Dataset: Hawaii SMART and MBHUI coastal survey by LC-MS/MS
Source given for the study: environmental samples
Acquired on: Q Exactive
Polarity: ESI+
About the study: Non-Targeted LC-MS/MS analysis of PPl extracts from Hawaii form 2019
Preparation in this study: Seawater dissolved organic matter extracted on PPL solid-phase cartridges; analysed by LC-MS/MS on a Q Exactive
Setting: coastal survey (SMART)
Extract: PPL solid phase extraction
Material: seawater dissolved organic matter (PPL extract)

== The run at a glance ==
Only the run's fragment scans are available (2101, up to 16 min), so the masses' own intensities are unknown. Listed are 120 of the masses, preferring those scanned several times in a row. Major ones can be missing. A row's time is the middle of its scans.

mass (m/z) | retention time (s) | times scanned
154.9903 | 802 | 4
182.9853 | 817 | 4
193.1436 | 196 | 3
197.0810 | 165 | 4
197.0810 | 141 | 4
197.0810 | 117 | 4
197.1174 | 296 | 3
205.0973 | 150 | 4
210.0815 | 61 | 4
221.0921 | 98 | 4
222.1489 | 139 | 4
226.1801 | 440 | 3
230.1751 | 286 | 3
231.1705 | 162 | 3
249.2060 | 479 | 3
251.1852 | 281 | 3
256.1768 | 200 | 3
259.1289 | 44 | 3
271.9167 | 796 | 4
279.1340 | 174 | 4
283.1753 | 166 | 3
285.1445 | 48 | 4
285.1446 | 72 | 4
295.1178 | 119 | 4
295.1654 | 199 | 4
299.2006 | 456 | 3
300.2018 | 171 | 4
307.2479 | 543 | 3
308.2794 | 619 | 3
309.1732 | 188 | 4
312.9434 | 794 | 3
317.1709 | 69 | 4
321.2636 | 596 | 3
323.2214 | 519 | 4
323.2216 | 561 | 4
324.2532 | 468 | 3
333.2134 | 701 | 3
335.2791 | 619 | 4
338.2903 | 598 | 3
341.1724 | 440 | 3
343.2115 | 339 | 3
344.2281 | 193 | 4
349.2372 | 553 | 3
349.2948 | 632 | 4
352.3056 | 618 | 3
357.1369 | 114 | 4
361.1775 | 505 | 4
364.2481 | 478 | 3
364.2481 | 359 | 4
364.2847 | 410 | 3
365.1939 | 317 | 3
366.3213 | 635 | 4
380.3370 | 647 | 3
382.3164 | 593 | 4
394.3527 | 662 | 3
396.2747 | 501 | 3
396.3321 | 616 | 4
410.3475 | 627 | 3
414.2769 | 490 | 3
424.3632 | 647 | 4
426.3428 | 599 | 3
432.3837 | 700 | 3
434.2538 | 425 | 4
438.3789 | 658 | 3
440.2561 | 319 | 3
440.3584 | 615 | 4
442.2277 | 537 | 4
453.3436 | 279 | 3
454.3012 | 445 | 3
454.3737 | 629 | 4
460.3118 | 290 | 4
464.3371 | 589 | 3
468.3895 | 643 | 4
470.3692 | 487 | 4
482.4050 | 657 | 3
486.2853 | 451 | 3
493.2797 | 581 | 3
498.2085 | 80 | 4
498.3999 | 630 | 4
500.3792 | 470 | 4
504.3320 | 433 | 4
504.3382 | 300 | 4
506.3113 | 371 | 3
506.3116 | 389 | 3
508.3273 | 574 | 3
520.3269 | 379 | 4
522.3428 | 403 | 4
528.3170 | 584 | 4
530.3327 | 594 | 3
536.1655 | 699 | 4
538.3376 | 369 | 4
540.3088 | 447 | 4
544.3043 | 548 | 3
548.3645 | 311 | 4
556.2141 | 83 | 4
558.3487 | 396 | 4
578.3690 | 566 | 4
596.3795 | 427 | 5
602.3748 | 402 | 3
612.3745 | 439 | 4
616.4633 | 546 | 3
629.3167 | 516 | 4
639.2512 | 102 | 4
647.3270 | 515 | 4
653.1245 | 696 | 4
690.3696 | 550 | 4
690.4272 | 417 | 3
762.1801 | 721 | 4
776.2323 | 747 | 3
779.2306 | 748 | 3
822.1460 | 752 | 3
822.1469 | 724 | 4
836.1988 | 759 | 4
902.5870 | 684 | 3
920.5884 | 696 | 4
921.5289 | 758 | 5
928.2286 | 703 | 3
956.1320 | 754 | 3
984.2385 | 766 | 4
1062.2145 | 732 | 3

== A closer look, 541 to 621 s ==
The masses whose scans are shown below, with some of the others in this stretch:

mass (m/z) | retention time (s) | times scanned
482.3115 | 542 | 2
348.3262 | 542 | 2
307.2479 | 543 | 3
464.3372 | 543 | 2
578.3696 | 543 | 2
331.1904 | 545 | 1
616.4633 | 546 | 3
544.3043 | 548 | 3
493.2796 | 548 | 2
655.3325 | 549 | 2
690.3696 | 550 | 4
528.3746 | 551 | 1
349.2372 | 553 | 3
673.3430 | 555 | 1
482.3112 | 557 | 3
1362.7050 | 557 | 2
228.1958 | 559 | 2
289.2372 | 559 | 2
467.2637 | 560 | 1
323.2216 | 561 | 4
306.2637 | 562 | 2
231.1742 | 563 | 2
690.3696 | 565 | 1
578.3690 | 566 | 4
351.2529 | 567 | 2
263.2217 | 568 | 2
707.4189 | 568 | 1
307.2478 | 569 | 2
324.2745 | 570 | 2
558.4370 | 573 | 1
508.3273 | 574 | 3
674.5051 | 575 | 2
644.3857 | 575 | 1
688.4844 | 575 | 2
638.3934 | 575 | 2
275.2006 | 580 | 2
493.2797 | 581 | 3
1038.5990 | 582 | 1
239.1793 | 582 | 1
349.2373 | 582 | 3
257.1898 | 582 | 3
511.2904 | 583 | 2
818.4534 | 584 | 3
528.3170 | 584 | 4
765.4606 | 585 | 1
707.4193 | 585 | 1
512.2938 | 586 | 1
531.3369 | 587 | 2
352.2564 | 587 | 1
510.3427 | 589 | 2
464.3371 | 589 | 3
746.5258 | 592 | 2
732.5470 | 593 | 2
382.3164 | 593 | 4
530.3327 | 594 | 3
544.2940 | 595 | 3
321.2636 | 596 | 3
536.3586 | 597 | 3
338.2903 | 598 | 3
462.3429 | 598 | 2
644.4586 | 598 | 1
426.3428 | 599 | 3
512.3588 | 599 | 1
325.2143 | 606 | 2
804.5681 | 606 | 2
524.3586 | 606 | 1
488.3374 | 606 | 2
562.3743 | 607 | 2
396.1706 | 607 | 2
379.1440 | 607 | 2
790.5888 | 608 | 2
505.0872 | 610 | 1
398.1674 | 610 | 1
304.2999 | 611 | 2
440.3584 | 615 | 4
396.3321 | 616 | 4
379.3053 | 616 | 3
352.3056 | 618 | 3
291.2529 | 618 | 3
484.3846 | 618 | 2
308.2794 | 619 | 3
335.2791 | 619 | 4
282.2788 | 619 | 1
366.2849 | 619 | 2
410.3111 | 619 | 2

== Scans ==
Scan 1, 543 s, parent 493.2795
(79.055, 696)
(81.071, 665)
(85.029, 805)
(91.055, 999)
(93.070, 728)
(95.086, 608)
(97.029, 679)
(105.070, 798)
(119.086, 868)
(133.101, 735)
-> The ion is C27H41O8+. Estimated probability 0.97.
Annotated peaks:
m/z 133.101 C10H13+
m/z 119.086 C9H11+
m/z 105.070 C8H9+
m/z 97.029 C5H5O2+
m/z 95.086 C7H11+
m/z 93.070 C7H9+
m/z 91.055 C7H7+
m/z 85.029 C4H5O2+
m/z 81.071 C6H9+
m/z 79.055 C6H7+

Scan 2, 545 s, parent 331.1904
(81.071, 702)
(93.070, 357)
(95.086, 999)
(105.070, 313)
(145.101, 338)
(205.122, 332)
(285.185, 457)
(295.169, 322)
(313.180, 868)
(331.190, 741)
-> The ion is C20H27O4+. Estimated probability 1.00.
Annotated peaks:
m/z 331.190 C20H27O4+ (precursor)
m/z 313.180 C20H25O3+
m/z 285.185 C19H25O2+
m/z 205.122 C13H17O2+
m/z 145.101 C11H13+
m/z 105.070 C8H9+
m/z 95.086 C7H11+
m/z 93.070 C7H9+
m/z 81.071 C6H9+

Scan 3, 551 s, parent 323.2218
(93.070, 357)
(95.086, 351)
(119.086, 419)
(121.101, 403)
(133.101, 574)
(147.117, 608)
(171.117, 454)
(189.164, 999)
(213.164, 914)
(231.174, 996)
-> The ion is C19H31O4+. Estimated probability 1.00.
Annotated peaks:
m/z 231.174 C16H23O+
m/z 213.164 C16H21+
m/z 189.164 C14H21+
m/z 171.117 C13H15+
m/z 147.117 C11H15+
m/z 133.101 C10H13+
m/z 121.101 C9H13+
m/z 119.086 C9H11+
m/z 95.086 C7H11+
m/z 93.070 C7H9+

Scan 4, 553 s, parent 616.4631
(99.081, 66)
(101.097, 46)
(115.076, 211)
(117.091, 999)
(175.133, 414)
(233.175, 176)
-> PPG (10), CC(O)COC(C)COC(C)COC(C)COC(C)COC(C)COC(C)COC(C)COC(C)COC(C)CO or a close isomer (C30H62O11, [M+NH4]+). Estimated probability 0.95. Likely class: Organooxygen compounds.
Annotated peaks:
m/z 233.175 C12H25O4+
m/z 175.133 C9H19O3+
m/z 117.091 C6H13O2+
m/z 115.076 C6H11O2+
m/z 101.097 C6H13O+
m/z 99.081 C6H11O+
Chance of each structure for C30H62O11 [M+NH4]+:
PPG (10), CC(O)COC(C)COC(C)COC(C)COC(C)COC(C)COC(C)COC(C)COC(C)COC(C)CO 0.48
CC(O)COC(C)COC(C)COC(C)COC(C)COCC(C)OCC(C)OCC(C)OCC(C)OCC(C)O 0.10
not listed 0.42

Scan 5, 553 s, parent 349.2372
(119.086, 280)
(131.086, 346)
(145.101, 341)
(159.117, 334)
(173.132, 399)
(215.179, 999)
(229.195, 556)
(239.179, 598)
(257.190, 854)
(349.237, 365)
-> The ion is C21H33O4+. Estimated probability 1.00.
Annotated peaks:
m/z 349.237 C21H33O4+ (precursor)
m/z 257.190 C18H25O+
m/z 239.179 C18H23+
m/z 229.195 C17H25+
m/z 215.179 C16H23+
m/z 173.132 C13H17+
m/z 159.117 C12H15+
m/z 145.101 C11H13+
m/z 131.086 C10H11+
m/z 119.086 C9H11+

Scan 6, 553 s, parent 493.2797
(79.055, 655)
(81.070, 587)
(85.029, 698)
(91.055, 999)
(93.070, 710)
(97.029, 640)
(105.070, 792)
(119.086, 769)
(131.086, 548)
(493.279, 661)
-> The ion is C27H41O8+. Estimated probability 0.97.
Annotated peaks:
m/z 493.279 C27H41O8+ (precursor)
m/z 131.086 C10H11+
m/z 119.086 C9H11+
m/z 105.070 C8H9+
m/z 97.029 C5H5O2+
m/z 93.070 C7H9+
m/z 91.055 C7H7+
m/z 85.029 C4H5O2+
m/z 81.070 C6H9+
m/z 79.055 C6H7+

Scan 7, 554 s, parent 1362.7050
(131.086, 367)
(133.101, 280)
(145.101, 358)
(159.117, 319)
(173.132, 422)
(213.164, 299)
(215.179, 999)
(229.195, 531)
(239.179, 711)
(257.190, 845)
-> Tentative composition C66H108NO28+.
Annotated peaks:
m/z 257.190 C18H25O+
m/z 239.179 C18H23+
m/z 229.195 C17H25+
m/z 215.179 C16H23+
m/z 213.164 C16H21+
m/z 173.132 C13H17+
m/z 159.117 C12H15+
m/z 145.101 C11H13+
m/z 133.101 C10H13+
m/z 131.086 C10H11+

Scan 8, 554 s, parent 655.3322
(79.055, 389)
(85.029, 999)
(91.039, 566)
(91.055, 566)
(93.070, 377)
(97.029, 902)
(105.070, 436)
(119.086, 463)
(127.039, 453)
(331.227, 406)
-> Tentative composition C33H51O13+.
Annotated peaks:
m/z 331.227 C21H31O3+
m/z 127.039 C6H7O3+
m/z 119.086 C9H11+
m/z 105.070 C8H9+
m/z 97.029 C5H5O2+
m/z 93.070 C7H9+
m/z 91.055 C7H7+
m/z 91.039 C3H7O3+
m/z 85.029 C4H5O2+
m/z 79.055 C6H7+

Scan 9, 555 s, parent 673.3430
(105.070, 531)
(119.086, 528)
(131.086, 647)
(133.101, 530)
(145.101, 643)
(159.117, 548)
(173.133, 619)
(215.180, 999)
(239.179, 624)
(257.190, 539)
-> Tentative composition C33H53O14+.
Annotated peaks:
m/z 257.190 C18H25O+
m/z 239.179 C18H23+
m/z 215.180 C16H23+
m/z 173.133 C13H17+
m/z 159.117 C12H15+
m/z 145.101 C11H13+
m/z 133.101 C10H13+
m/z 131.086 C10H11+
m/z 119.086 C9H11+
m/z 105.070 C8H9+

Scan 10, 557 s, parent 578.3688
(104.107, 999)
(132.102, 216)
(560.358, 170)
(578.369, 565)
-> Tentative composition C32H52NO8+. Estimated probability 0.52.
Annotated peaks:
m/z 578.369 C32H52NO8+ (precursor)
m/z 560.358 C32H50NO7+
m/z 132.102 C6H14NO2+
m/z 104.107 C5H14NO+

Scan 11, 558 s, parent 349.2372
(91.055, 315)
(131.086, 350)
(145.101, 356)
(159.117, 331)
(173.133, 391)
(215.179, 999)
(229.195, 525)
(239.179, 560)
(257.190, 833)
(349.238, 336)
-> The ion is C21H33O4+. Estimated probability 1.00.
Annotated peaks:
m/z 349.238 C21H33O4+ (precursor)
m/z 257.190 C18H25O+
m/z 239.179 C18H23+
m/z 229.195 C17H25+
m/z 215.179 C16H23+
m/z 173.133 C13H17+
m/z 159.117 C12H15+
m/z 145.101 C11H13+
m/z 131.086 C10H11+
m/z 91.055 C7H7+

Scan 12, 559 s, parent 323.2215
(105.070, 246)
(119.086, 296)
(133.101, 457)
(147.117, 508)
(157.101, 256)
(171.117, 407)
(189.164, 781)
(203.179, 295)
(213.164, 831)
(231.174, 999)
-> The ion is C19H31O4+. Estimated probability 1.00.
Annotated peaks:
m/z 231.174 C16H23O+
m/z 213.164 C16H21+
m/z 203.179 C15H23+
m/z 189.164 C14H21+
m/z 171.117 C13H15+
m/z 157.101 C12H13+
m/z 147.117 C11H15+
m/z 133.101 C10H13+
m/z 119.086 C9H11+
m/z 105.070 C8H9+

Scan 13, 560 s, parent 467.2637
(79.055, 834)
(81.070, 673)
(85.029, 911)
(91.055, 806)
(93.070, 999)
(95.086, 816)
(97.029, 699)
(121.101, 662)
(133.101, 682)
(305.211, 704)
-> Probably MGMG 16:4, C25H40O9, as [M+H-H2O]+. Estimated probability 0.76.
Annotated peaks:
m/z 305.211 C19H29O3+
m/z 133.101 C10H13+
m/z 121.101 C9H13+
m/z 97.029 C5H5O2+
m/z 95.086 C7H11+
m/z 93.070 C7H9+
m/z 91.055 C7H7+
m/z 85.029 C4H5O2+
m/z 81.070 C6H9+
m/z 79.055 C6H7+

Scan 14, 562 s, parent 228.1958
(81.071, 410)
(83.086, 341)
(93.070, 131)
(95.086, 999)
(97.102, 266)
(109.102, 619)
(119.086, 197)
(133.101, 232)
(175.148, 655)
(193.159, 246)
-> The ion is C13H26NO2+. Estimated probability 1.00.
Annotated peaks:
m/z 193.159 C13H21O+
m/z 175.148 C13H19+
m/z 133.101 C10H13+
m/z 119.086 C9H11+
m/z 109.102 C8H13+
m/z 97.102 C7H13+
m/z 95.086 C7H11+
m/z 93.070 C7H9+
m/z 83.086 C6H11+
m/z 81.071 C6H9+

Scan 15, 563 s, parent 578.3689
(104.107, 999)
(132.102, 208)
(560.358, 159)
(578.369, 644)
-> Tentative composition C32H52NO8+. Estimated probability 0.52.
Annotated peaks:
m/z 578.369 C32H52NO8+ (precursor)
m/z 560.358 C32H50NO7+
m/z 132.102 C6H14NO2+
m/z 104.107 C5H14NO+

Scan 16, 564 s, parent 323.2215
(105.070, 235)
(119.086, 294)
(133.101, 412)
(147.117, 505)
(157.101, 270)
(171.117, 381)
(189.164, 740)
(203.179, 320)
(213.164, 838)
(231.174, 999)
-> The ion is C19H31O4+. Estimated probability 1.00.
Annotated peaks:
m/z 231.174 C16H23O+
m/z 213.164 C16H21+
m/z 203.179 C15H23+
m/z 189.164 C14H21+
m/z 171.117 C13H15+
m/z 157.101 C12H13+
m/z 147.117 C11H15+
m/z 133.101 C10H13+
m/z 119.086 C9H11+
m/z 105.070 C8H9+

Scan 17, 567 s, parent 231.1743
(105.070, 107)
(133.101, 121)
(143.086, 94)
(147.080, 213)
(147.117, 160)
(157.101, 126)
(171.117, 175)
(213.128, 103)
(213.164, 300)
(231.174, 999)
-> The ion is C16H23O+. Estimated probability 1.00.
Annotated peaks:
m/z 231.174 C16H23O+ (precursor)
m/z 213.164 C16H21+
m/z 171.117 C13H15+
m/z 157.101 C12H13+
m/z 147.117 C11H15+
m/z 147.080 C10H11O+
m/z 143.086 C11H11+
m/z 133.101 C10H13+
m/z 105.070 C8H9+

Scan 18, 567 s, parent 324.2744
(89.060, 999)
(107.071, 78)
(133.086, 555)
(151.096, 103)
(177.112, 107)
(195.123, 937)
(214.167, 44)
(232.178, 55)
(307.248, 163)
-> Likely CCCCCCCCOCCOCCOCCOCCO (C16H34O5, [M+NH4]+). Estimated probability 0.72. Likely class: Organooxygen compounds.
Annotated peaks:
m/z 307.248 C16H35O5+
m/z 195.123 C8H19O5+ (*OCCOCCOCCOCCO)
m/z 177.112 C8H17O4+ (*CCOCCOCCOCCO)
m/z 151.096 C6H15O4+ (*OCCOCCOCCO)
m/z 133.086 C6H13O3+ (*CCOCCOCCO)
m/z 107.071 C4H11O3+ (*OCCOCCO)
m/z 89.060 C4H9O2+ (*CCOCCO)
Chance of each structure for C16H34O5 [M+NH4]+:
CCCCCCCCOCCOCCOCCOCCO 0.72
not listed 0.28

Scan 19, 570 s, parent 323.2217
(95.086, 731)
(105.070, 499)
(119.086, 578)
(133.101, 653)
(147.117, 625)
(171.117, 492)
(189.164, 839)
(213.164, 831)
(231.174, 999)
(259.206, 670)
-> Level 3: related to the [M+H]+ ion of Verrucarol, CC1=CC2OC3CC(O)C(C)(C2(CO)CC1)C31CO1, with +C4H8 (+56.0626 Da). So [M+H]+ of C19H30O4. The formula is firmer than the structure.
Annotated peaks:
m/z 259.206 C18H27O+
m/z 231.174 C16H23O+
m/z 213.164 C16H21+
m/z 189.164 C14H21+
m/z 171.117 C13H15+
m/z 147.117 C11H15+
m/z 133.101 C10H13+
m/z 119.086 C9H11+
m/z 105.070 C8H9+
m/z 95.086 C7H11+

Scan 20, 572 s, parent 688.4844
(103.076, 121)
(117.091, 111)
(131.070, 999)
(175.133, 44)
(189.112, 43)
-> C33H70NO13+; most likely C33H66O13 as [M+NH4]+. No structure assigned. Estimated probability 0.98.
Annotated peaks:
m/z 189.112 C9H17O4+
m/z 175.133 C9H19O3+
m/z 131.070 C6H11O3+
m/z 117.091 C6H13O2+
m/z 103.076 C5H11O2+
Chance of each structure for C33H66O13 [M+NH4]+:
CC(O)COC(C)COC(C)COC(C)COC(C)COC(C)COC(C)COC(C)COC(C)COC(C)COC(C)C(=O)O (in silico) 0.12
CC(O)COC(C)COC(C)COC(C)COC(C)COC(C)COC(C)COC(C)COC(C)COC(C)COCCC(=O)O 0.06
not listed 0.82

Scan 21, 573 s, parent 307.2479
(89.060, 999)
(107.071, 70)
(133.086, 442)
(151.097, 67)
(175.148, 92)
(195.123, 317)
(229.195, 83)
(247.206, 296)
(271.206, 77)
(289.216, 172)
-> Comes out with scan 18, and the two masses fit one molecule, C16H34O5, as [M+NH4]+ there and [M+H]+ here. That would make the ion C16H35O5+.
Annotated peaks:
m/z 195.123 C8H19O5+
m/z 175.148 C13H19+
m/z 151.097 C6H15O4+
m/z 133.086 C6H13O3+
m/z 107.071 C4H11O3+
m/z 89.060 C4H9O2+
Chance of each structure for C16H34O5 [M+H]+:
CCCCCCCCOCCOCCOCCOCCO 0.28
not listed 0.72

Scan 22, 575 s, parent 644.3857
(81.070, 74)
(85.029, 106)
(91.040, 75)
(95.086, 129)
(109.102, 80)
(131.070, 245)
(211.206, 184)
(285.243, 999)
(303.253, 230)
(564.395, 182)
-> Tentative composition C29H58NO14+.
Annotated peaks:
m/z 303.253 C17H35O4+
m/z 285.243 C17H33O3+
m/z 211.206 C14H27O+
m/z 131.070 C6H11O3+
m/z 109.102 C8H13+
m/z 95.086 C7H11+
m/z 91.040 C3H7O3+
m/z 85.029 C4H5O2+
m/z 81.070 C6H9+

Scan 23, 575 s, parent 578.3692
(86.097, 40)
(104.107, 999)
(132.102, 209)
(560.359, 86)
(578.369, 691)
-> Tentative composition C32H52NO8+. Estimated probability 0.52.
Annotated peaks:
m/z 578.369 C32H52NO8+ (precursor)
m/z 560.359 C32H50NO7+
m/z 132.102 C6H14NO2+
m/z 104.107 C5H14NO+
m/z 86.097 C5H12N+

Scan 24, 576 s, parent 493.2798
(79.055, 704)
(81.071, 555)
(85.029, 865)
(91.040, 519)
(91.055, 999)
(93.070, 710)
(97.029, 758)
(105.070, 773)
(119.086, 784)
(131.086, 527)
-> The ion is C27H41O8+. Estimated probability 0.97.
Annotated peaks:
m/z 131.086 C10H11+
m/z 119.086 C9H11+
m/z 105.070 C8H9+
m/z 97.029 C5H5O2+
m/z 93.070 C7H9+
m/z 91.055 C7H7+
m/z 91.040 C3H7O3+
m/z 85.029 C4H5O2+
m/z 81.071 C6H9+
m/z 79.055 C6H7+

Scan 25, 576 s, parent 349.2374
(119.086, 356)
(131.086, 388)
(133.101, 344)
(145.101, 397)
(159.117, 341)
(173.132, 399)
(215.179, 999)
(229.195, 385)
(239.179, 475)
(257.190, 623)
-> The ion is C21H33O4+. Estimated probability 1.00.
Annotated peaks:
m/z 257.190 C18H25O+
m/z 239.179 C18H23+
m/z 229.195 C17H25+
m/z 215.179 C16H23+
m/z 173.132 C13H17+
m/z 159.117 C12H15+
m/z 145.101 C11H13+
m/z 133.101 C10H13+
m/z 131.086 C10H11+
m/z 119.086 C9H11+

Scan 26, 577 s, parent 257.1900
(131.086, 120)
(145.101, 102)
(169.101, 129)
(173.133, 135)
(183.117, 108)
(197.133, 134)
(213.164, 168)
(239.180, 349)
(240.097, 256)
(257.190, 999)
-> The ion is C18H25O+. Estimated probability 1.00.
Annotated peaks:
m/z 257.190 C18H25O+ (precursor)
m/z 239.180 C18H23+
m/z 213.164 C16H21+
m/z 197.133 C15H17+
m/z 183.117 C14H15+
m/z 173.133 C13H17+
m/z 169.101 C13H13+
m/z 145.101 C11H13+
m/z 131.086 C10H11+

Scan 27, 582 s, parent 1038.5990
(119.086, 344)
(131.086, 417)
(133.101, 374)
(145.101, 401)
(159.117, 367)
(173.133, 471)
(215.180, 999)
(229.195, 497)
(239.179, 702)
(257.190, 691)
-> Small ions: 173.133 C13H17+, 159.117 C12H15+, 145.101 C11H13+, 133.101 C10H13+, 131.086 C10H11+, 119.086 C9H11+.

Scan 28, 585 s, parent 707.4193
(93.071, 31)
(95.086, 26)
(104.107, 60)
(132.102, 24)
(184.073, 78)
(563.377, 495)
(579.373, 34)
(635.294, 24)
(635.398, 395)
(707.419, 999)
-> C33H64NaO14+; most likely C33H64O14 as [M+Na]+. No structure assigned. Estimated probability 0.81. Likely class: Carboxylic acids and derivatives. Another ion of the same compound would help confirm this.
Annotated peaks:
m/z 707.419 C33H64NaO14+ (precursor)
m/z 635.398 C30H60NaO12+
m/z 579.373 C27H56NaO11+
m/z 563.377 C27H56NaO10+
m/z 95.086 C7H11+
m/z 93.071 C7H9+

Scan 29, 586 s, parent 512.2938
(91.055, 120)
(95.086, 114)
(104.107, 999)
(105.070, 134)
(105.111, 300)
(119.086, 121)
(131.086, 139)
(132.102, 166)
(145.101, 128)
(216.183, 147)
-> Small ions: 145.101 C11H13+, 132.102 C6H14NO2+, 131.086 C10H11+, 119.086 C9H11+, 105.070 C8H9+, 104.107 C5H14NO+, 95.086 C7H11+, 91.055 C7H7+. Possible markers: 104.107 (choline).

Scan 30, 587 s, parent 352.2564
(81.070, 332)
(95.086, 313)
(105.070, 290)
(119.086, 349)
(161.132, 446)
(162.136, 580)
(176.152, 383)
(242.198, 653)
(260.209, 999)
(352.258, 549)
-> The ion is C21H35O4+. The selected precursor is its M+1 isotope peak.

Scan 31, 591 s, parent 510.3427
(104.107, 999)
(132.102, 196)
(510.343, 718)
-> [M+H]+ of C28H47NO7; probably LDGCC 18:4, CCC=CCC=CCC=CCC=CCCCCC(=O)OCC(O)COC(OCC[N+](C)(C)C)C(=O)[O-] or a near isomer. Estimated probability 0.76. Likely class: Fatty Acyls.
Annotated peaks:
m/z 510.343 C28H48NO7+ (precursor)
m/z 132.102 C6H14NO2+
m/z 104.107 C5H14NO+

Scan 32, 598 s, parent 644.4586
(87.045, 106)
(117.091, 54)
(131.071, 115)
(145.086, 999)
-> C31H66NO12+; most likely C31H62O12 as [M+NH4]+. No structure assigned. A better scan would help confirm this. Estimated probability 0.81.
Annotated peaks:
m/z 145.086 C7H13O3+
m/z 131.071 C6H11O3+
m/z 117.091 C6H13O2+
m/z 87.045 C4H7O2+

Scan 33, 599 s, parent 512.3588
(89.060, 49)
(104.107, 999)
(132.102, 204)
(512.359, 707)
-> [M+H]+ of C28H49NO7; probably LDGCC 18:3, CCC=CCC=CCC=CCCCCCCCC(=O)OCC(O)COC(OCC[N+](C)(C)C)C(=O)[O-] or a near isomer. Estimated probability 0.72. Likely class: Fatty Acyls.
Annotated peaks:
m/z 512.359 C28H50NO7+ (precursor)
m/z 132.102 C6H14NO2+
m/z 104.107 C5H14NO+

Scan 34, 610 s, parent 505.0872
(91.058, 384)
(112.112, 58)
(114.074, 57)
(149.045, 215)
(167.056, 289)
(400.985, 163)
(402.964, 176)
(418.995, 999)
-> Small ions: 149.045 C5H9O5+, 112.112 C7H14N+.

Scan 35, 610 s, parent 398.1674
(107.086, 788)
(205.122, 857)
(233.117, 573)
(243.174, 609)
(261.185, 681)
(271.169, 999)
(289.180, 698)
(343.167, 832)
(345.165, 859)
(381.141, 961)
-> Mass differences fit NH3 to 381.141. Small ions: 107.086 C8H11+.

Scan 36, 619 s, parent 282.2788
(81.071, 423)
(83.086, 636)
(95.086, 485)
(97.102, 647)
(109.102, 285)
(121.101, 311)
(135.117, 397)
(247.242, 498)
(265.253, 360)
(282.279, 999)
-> Tentatively the lipid FA 18:1 amide (C18H35NO, [M+H]+). Estimated probability 0.52.
Annotated peaks:
m/z 282.279 C18H36NO+ (precursor)
m/z 265.253 C18H33O+
m/z 247.242 C18H31+
m/z 135.117 C10H15+
m/z 121.101 C9H13+
m/z 109.102 C8H13+
m/z 97.102 C7H13+
m/z 95.086 C7H11+
m/z 83.086 C6H11+
m/z 81.071 C6H9+

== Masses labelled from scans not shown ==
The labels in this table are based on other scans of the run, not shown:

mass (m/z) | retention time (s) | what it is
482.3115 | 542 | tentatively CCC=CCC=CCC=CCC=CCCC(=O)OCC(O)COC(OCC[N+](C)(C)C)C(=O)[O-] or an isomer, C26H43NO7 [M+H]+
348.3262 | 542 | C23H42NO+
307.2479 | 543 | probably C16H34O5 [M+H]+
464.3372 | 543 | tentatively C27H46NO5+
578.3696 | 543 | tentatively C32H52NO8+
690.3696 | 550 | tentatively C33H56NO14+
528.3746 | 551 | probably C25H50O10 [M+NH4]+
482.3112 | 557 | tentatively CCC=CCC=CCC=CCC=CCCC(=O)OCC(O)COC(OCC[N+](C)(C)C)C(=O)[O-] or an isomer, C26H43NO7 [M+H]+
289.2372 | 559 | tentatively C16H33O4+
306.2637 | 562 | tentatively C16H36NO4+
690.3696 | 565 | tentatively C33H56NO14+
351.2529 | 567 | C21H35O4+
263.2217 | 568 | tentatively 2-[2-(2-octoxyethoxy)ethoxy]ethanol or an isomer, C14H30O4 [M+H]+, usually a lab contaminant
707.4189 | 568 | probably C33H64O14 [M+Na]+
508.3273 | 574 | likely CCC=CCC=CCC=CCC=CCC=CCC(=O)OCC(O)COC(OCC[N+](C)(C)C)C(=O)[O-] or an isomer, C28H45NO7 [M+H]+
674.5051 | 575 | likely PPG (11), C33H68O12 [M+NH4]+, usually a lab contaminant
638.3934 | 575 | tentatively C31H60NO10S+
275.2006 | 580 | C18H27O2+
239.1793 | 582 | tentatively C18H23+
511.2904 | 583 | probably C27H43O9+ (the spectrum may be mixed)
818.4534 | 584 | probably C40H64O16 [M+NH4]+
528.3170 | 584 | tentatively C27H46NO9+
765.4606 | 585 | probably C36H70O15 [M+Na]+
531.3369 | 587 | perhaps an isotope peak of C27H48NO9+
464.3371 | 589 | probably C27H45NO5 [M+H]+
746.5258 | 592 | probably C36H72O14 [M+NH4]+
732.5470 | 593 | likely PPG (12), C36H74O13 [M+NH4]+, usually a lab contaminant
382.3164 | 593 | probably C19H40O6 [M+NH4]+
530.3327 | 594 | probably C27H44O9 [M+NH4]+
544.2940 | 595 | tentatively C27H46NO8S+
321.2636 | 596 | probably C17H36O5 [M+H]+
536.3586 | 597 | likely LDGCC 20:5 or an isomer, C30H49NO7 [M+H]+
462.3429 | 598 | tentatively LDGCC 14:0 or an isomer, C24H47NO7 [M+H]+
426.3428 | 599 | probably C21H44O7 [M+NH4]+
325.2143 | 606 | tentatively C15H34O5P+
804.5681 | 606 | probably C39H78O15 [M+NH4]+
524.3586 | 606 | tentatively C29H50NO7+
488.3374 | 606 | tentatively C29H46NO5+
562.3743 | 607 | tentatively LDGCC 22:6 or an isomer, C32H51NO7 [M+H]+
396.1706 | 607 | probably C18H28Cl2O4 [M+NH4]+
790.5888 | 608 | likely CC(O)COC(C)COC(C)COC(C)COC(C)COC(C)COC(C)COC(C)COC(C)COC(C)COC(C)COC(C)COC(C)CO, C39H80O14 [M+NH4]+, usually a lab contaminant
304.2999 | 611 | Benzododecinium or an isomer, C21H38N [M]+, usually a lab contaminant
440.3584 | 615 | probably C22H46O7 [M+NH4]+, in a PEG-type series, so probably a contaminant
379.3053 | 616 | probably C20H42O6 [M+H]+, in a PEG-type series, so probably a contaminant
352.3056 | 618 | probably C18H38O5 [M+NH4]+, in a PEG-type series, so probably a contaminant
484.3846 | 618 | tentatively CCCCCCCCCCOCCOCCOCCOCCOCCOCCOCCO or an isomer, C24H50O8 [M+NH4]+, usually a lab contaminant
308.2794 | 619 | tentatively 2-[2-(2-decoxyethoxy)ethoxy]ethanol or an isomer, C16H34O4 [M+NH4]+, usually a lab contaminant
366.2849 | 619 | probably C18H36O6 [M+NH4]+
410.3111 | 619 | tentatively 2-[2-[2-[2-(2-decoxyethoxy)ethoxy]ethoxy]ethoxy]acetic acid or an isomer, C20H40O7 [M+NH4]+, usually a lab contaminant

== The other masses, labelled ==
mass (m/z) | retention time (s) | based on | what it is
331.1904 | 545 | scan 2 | C20H27O4+
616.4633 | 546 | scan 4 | PPG (10) or an isomer, C30H62O11 [M+NH4]+, usually a lab contaminant
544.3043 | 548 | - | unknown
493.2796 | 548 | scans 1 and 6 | C27H41O8+
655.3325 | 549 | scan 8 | tentatively C33H51O13+
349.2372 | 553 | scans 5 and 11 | C21H33O4+
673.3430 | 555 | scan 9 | tentatively C33H53O14+
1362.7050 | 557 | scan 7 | tentatively C66H108NO28+
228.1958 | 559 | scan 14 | C13H26NO2+
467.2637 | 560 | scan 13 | likely MGMG 16:4, C25H40O9 [M+H-H2O]+
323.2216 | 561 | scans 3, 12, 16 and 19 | probably C19H30O4 [M+H]+
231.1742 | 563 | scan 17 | C16H23O+
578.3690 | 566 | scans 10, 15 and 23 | tentatively C32H52NO8+
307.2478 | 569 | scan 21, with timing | probably [M+H]+ of the molecule that gives 324.2745 (likely CCCCCCCCOCCOCCOCCOCCO), usually a lab contaminant
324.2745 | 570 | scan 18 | likely CCCCCCCCOCCOCCOCCOCCO, C16H34O5 [M+NH4]+, usually a lab contaminant
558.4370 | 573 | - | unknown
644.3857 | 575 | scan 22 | tentatively C29H58NO14+
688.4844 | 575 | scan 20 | probably C33H66O13 [M+NH4]+
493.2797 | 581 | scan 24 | C27H41O8+
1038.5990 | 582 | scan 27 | unknown
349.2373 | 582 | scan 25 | C21H33O4+
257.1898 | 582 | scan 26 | C18H25O+
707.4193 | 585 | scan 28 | probably C33H64O14 [M+Na]+
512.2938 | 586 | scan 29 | unknown
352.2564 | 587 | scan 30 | perhaps an isotope peak of C21H35O4+
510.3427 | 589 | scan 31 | likely LDGCC 18:4 or an isomer, C28H47NO7 [M+H]+
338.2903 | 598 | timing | probably [M+NH4]+ of the molecule that gives 321.2636 (C17H36O5)
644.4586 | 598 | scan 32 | probably C31H62O12 [M+NH4]+
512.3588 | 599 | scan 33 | likely LDGCC 18:3 or an isomer, C28H49NO7 [M+H]+
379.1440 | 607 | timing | probably [M+H]+ of the molecule that gives 396.1706 (C18H28Cl2O4)
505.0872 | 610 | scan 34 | unknown
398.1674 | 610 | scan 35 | unknown
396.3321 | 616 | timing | probably [M+NH4]+ of the molecule that gives 379.3053 (C20H42O6), in a PEG-type series, so probably a contaminant
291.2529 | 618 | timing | probably [M+H]+ of the molecule that gives 308.2794 (tentatively 2-[2-(2-decoxyethoxy)ethoxy]ethanol or an isomer), usually a lab contaminant
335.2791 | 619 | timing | probably [M+H]+ of the molecule that gives 352.3056 (C18H38O5), in a PEG-type series, so probably a contaminant
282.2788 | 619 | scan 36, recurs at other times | tentatively FA 18:1 amide, C18H35NO [M+H]+, usually a lab contaminant (perhaps background, or a peak's tail)

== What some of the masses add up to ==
- At 570 s, 2 masses probably come from one molecule, likely CCCCCCCCOCCOCCOCCOCCO (C16H34O5), usually a lab contaminant: 324.2745 [M+NH4]+ and 307.2478 [M+H]+.
- At 596 s, 2 masses probably come from one molecule, C17H36O5: 321.2636 [M+H]+ and 338.2903 [M+NH4]+.
- At 607 s, 2 masses probably come from one molecule, C18H28Cl2O4: 396.1706 [M+NH4]+ and 379.1440 [M+H]+.
- At 616 s, 2 masses probably come from one molecule, C20H42O6, in a PEG-type series, so probably a contaminant: 379.3053 [M+H]+ and 396.3321 [M+NH4]+.
- At 618 s, 2 masses probably come from one molecule, C18H38O5, in a PEG-type series, so probably a contaminant: 352.3056 [M+NH4]+ and 335.2791 [M+H]+.
- At 619 s, 2 masses probably come from one molecule, tentatively 2-[2-(2-decoxyethoxy)ethoxy]ethanol or an isomer (C16H34O4), usually a lab contaminant: 308.2794 [M+NH4]+ and 291.2529 [M+H]+.